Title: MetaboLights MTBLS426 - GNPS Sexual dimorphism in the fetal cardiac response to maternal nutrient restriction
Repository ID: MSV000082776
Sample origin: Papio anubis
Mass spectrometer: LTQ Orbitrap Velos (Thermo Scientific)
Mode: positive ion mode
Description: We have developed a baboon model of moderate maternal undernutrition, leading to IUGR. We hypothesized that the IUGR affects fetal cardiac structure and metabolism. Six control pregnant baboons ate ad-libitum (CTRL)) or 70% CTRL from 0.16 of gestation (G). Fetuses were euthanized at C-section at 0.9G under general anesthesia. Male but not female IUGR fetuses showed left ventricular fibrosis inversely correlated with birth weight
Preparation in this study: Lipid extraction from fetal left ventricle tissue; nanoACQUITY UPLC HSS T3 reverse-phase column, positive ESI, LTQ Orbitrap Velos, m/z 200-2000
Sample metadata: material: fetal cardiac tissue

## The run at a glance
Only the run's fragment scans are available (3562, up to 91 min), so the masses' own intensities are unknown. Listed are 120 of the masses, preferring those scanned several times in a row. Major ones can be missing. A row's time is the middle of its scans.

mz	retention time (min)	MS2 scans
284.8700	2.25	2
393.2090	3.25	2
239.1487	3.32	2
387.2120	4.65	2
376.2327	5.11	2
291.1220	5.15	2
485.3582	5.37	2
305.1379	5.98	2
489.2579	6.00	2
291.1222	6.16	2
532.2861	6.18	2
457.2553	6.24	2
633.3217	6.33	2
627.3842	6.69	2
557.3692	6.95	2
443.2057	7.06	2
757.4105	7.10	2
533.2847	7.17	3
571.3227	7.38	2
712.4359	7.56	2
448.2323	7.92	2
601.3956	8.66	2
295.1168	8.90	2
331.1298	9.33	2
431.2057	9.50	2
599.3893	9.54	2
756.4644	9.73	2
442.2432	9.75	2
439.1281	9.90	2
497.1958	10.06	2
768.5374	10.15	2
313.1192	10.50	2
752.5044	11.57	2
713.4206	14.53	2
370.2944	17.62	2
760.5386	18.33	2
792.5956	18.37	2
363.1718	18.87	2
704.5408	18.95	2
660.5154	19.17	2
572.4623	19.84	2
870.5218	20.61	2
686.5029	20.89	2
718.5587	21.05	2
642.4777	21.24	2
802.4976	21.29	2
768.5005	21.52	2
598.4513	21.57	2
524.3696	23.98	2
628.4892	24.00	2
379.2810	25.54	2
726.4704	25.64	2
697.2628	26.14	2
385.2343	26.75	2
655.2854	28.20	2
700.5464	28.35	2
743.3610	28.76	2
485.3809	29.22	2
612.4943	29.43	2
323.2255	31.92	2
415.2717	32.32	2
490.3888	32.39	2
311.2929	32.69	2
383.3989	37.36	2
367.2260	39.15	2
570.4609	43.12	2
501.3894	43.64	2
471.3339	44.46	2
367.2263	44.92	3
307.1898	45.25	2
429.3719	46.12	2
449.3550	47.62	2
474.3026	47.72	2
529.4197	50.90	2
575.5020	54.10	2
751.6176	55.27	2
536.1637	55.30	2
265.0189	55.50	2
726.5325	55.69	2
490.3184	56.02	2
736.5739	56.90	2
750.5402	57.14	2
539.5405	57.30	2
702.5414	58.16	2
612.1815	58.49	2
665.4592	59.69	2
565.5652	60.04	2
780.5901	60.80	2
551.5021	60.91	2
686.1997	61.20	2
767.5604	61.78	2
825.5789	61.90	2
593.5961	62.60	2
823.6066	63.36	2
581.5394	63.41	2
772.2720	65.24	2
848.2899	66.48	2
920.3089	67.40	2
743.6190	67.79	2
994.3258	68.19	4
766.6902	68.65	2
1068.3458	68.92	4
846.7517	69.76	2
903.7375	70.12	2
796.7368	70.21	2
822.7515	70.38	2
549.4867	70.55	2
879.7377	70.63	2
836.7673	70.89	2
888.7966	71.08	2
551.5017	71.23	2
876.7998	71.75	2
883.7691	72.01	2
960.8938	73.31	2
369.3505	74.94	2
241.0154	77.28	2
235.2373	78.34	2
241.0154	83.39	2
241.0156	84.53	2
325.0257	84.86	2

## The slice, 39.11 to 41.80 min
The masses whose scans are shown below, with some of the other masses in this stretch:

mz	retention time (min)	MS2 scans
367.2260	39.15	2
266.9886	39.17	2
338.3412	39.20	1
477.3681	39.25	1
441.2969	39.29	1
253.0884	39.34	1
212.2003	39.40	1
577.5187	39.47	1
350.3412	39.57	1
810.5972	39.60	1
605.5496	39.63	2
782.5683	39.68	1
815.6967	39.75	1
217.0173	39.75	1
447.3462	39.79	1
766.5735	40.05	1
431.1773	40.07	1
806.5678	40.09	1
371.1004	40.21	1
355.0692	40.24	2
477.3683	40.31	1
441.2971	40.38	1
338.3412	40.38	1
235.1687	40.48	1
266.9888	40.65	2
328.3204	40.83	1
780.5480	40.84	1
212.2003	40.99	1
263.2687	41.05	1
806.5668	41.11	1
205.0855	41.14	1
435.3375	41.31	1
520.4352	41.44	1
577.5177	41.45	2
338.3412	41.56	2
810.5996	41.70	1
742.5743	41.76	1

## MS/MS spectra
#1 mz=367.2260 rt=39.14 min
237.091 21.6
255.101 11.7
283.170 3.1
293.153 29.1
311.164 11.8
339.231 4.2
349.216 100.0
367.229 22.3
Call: Composition C24H31O3+; not identified further. Estimated probability 0.99.
Peak assignments:
  237.091 C16H13O2+
  255.101 C16H15O3+
  293.153 C20H21O2+
  311.164 C20H23O3+
  339.231 C23H31O2+
  349.216 C24H29O2+
  367.229 C24H31O3+ (precursor)

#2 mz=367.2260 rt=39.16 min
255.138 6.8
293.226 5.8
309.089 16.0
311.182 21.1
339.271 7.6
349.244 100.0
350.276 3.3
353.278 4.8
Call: Composition C24H31O3+; not identified further. A better scan would help confirm this. Much of the strong signal is not assigned to this ion.

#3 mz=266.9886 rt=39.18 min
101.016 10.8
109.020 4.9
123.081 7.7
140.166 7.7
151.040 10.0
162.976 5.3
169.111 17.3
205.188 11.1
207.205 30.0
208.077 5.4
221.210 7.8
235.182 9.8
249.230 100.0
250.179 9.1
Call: Likely inorganic or metal-containing ion. A better scan would help confirm this. Estimated probability 0.78.

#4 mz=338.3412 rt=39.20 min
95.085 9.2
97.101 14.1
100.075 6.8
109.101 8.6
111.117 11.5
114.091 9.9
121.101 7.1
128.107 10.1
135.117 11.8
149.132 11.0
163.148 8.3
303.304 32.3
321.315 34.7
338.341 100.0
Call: [M+H]+ of FA 22:1 amide, C22H43NO; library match, given at the level the spectrum supports. Double-bond position and branching are not determined. Belongs to fatty acid amide.
Peak assignments:
  97.101 C7H13+
  109.101 C8H13+
  111.117 C8H15+
  114.091 C6H12NO+
  121.101 C9H13+
  128.107 C7H14NO+
  135.117 C10H15+
  149.132 C11H17+
  163.148 C12H19+
  303.304 C22H39+
  321.315 C22H41O+
  338.341 C22H44NO+ (precursor)

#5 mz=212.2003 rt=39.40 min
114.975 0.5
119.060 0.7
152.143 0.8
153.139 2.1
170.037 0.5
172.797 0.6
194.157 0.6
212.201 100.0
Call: Ion C13H26NO+, likely [M+H]+ of C13H25NO; structure open.

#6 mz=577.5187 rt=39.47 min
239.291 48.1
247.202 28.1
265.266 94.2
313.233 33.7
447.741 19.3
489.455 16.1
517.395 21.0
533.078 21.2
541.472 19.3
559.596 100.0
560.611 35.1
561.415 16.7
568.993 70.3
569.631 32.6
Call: No formula scored well. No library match.

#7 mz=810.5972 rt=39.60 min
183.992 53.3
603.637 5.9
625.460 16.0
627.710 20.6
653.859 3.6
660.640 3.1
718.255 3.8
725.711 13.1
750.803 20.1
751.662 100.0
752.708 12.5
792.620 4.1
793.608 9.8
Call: Best ion formula, uncertain: C46H85NO8P+. Much of the strong signal is not assigned to this ion.

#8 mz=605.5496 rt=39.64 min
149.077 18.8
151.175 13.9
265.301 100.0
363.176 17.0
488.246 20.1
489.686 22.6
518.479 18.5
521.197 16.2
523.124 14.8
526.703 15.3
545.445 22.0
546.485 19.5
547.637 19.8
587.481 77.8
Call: Composition C39H73O4+; not identified further. A better scan would help confirm this. Much of the strong signal is not assigned to this ion.

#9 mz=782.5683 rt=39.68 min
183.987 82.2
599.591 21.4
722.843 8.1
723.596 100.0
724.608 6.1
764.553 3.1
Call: Best ion formula, uncertain: C44H81NO8P+. This spectrum alone may not be enough to confirm it.

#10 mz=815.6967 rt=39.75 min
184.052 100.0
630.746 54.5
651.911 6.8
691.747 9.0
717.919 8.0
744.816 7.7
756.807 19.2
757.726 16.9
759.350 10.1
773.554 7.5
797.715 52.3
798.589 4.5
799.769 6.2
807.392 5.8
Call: A weak lead: SM 42:1;O2, C47H95N2O6P, [M+H]+.

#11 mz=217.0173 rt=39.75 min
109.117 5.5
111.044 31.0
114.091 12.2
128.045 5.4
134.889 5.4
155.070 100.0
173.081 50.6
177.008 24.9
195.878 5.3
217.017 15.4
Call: No formula scored well. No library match.

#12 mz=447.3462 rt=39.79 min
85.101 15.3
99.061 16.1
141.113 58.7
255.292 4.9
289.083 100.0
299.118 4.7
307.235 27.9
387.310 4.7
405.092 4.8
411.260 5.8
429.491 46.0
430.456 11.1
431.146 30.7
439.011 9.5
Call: By mass alone: 141.113 C6H13N4+, 85.101 C6H13+. No formula scored well. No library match.

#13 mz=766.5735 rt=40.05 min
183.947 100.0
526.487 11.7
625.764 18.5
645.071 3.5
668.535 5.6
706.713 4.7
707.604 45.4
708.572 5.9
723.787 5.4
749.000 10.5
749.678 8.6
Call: Best ion formula, uncertain: C44H81NO7P+. Much of the strong signal is not assigned to this ion.

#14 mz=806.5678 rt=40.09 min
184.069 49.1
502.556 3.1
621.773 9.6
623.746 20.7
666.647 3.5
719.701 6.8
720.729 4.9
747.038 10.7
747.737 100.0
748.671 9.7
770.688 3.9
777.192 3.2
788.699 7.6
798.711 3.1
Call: Best ion formula, uncertain: C46H81NO8P+. Much of the strong signal is not assigned to this ion.

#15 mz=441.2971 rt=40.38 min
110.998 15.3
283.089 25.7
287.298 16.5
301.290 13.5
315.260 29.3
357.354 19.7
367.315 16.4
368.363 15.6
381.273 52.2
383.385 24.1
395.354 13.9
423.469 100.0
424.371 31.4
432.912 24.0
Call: Best ion formula, uncertain: C26H42NaO4+. This ion alone may not settle the call. Much of the strong signal is not assigned to this ion.

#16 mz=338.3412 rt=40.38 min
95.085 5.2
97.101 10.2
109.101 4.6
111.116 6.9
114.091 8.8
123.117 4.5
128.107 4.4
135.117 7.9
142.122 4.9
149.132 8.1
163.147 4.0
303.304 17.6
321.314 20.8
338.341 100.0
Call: Ion C22H44NO+, likely [M+H]+ of C22H43NO; structure open. Estimated probability 0.96. Likely class: Fatty Acyls.
Peak assignments:
  95.085 C7H11+
  97.101 C7H13+
  109.101 C8H13+
  111.116 C8H15+
  114.091 C6H12NO+
  123.117 C9H15+
  128.107 C7H14NO+
  135.117 C10H15+
  142.122 C8H16NO+
  149.132 C11H17+
  163.147 C12H19+
  303.304 C22H39+
  321.314 C22H41O+
  338.341 C22H44NO+ (precursor)

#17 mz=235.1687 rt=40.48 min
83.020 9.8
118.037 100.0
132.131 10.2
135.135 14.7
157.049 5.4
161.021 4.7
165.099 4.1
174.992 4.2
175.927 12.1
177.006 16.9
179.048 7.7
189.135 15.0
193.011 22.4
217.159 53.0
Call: Best ion formula, uncertain: C15H23O2+. Much of the strong signal is not assigned to this ion.

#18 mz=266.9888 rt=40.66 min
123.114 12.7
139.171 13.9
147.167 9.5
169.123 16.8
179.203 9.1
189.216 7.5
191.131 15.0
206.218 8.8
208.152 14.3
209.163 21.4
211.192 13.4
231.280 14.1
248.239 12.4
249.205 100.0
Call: Likely inorganic or metal-containing ion. A better scan would help confirm this. Estimated probability 0.78.

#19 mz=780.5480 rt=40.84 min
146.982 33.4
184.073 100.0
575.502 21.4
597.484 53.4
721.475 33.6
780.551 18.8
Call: Best ion formula, uncertain: C42H80NNaO8P+. Estimated probability 0.62. Likely class: Glycerophospholipids.
Peak assignments:
  146.982 C2H5NaO4P+
  721.475 C39H71NaO8P+
  780.551 C42H80NNaO8P+ (precursor)

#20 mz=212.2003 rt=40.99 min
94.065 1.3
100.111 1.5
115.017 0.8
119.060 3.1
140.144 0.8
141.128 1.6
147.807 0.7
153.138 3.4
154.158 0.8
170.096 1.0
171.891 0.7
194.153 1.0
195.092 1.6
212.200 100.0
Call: Best ion formula, uncertain: C13H26NO+. This spectrum alone may not be enough to confirm it.

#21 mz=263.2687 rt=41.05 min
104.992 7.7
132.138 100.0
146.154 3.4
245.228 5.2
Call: Best ion formula, uncertain: C14H35N2O2+. Estimated probability 0.74.
Peak assignments:
  132.138 C7H18NO+

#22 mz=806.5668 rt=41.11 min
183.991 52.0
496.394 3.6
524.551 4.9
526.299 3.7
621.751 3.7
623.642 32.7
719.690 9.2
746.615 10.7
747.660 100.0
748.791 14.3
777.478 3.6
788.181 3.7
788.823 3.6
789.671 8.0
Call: Best ion formula, uncertain: C46H81NO8P+. Much of the strong signal is not assigned to this ion.

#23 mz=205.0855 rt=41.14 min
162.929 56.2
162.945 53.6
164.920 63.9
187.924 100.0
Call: Best ion formula, uncertain: C12H13O3+.

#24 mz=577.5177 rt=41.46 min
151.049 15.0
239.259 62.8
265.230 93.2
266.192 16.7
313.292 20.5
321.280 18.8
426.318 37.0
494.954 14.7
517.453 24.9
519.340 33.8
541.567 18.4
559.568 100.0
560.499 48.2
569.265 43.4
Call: Composition C37H69O4+; not identified further. A better scan would help confirm this. Much of the strong signal is not assigned to this ion.

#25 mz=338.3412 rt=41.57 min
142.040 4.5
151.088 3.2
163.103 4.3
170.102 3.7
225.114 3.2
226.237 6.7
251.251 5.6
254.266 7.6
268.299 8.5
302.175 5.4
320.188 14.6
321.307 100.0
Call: Composition C22H44NO+; not identified further. A better scan would help confirm this. Much of the strong signal is not assigned to this ion.

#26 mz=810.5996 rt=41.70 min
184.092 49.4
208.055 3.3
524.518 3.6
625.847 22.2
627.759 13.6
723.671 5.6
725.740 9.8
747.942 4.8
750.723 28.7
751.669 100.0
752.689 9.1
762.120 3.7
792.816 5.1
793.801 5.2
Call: Best ion formula, uncertain: C46H85NO8P+. Much of the strong signal is not assigned to this ion.

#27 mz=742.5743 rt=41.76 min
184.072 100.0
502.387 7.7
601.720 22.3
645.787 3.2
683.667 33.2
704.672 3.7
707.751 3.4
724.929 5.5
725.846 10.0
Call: Level 3: PC O-34:3 | C42H80NO7P | [M+H]+.
Peak assignments:
  184.072 C5H15NO4P+

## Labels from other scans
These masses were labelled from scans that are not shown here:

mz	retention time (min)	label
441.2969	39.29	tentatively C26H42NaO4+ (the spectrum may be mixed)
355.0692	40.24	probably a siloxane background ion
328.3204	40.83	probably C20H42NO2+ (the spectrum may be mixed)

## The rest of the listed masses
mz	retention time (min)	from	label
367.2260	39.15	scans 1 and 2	C24H31O3+
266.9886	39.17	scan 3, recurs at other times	probably an inorganic or metal-containing ion (perhaps background, or a peak's tail)
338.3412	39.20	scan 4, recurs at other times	putatively FA 22:1 amide, C22H43NO [M+H]+, usually a lab contaminant (perhaps background, or a peak's tail)
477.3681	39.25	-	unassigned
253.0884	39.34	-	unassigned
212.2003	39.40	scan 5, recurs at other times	probably C13H25NO [M+H]+ (perhaps background, or a peak's tail)
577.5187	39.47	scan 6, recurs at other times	unassigned (perhaps background, or a peak's tail)
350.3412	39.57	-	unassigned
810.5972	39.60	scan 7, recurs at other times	tentatively C46H85NO8P+ (the spectrum may be mixed) (perhaps background, or a peak's tail)
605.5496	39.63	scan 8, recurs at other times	probably C39H73O4+ (the spectrum may be mixed) (perhaps background, or a peak's tail)
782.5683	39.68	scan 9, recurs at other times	tentatively C44H81NO8P+ (perhaps background, or a peak's tail)
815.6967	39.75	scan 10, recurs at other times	tentatively SM 42:1;O2, C47H95N2O6P [M+H]+ (perhaps background, or a peak's tail)
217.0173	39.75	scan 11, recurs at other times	unassigned (perhaps background, or a peak's tail)
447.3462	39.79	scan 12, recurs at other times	unassigned (perhaps background, or a peak's tail)
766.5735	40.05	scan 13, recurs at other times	tentatively C44H81NO7P+ (the spectrum may be mixed) (perhaps background, or a peak's tail)
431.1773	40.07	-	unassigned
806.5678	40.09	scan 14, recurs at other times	tentatively C46H81NO8P+ (the spectrum may be mixed) (perhaps background, or a peak's tail)
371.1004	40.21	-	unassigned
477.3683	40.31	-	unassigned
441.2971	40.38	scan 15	tentatively C26H42NaO4+ (the spectrum may be mixed)
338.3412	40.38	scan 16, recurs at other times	probably C22H43NO [M+H]+ (perhaps background, or a peak's tail)
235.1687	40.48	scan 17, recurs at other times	tentatively C15H23O2+ (the spectrum may be mixed) (perhaps background, or a peak's tail)
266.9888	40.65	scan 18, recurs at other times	probably an inorganic or metal-containing ion (perhaps background, or a peak's tail)
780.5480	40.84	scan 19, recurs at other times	tentatively C42H80NNaO8P+ (perhaps background, or a peak's tail)
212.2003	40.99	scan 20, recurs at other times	tentatively C13H26NO+ (perhaps background, or a peak's tail)
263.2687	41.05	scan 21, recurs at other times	tentatively C14H35N2O2+ (perhaps background, or a peak's tail)
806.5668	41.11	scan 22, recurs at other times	tentatively C46H81NO8P+ (the spectrum may be mixed) (perhaps background, or a peak's tail)
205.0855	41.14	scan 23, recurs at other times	tentatively C12H13O3+ (perhaps background, or a peak's tail)
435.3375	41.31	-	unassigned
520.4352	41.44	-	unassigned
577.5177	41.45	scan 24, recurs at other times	probably C37H69O4+ (the spectrum may be mixed) (perhaps background, or a peak's tail)
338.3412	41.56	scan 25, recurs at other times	probably C22H44NO+ (the spectrum may be mixed) (perhaps background, or a peak's tail)
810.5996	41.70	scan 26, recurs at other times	tentatively C46H85NO8P+ (the spectrum may be mixed) (perhaps background, or a peak's tail)
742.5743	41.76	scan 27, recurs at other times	PC O-34:3, C42H80NO7P [M+H]+ (perhaps background, or a peak's tail)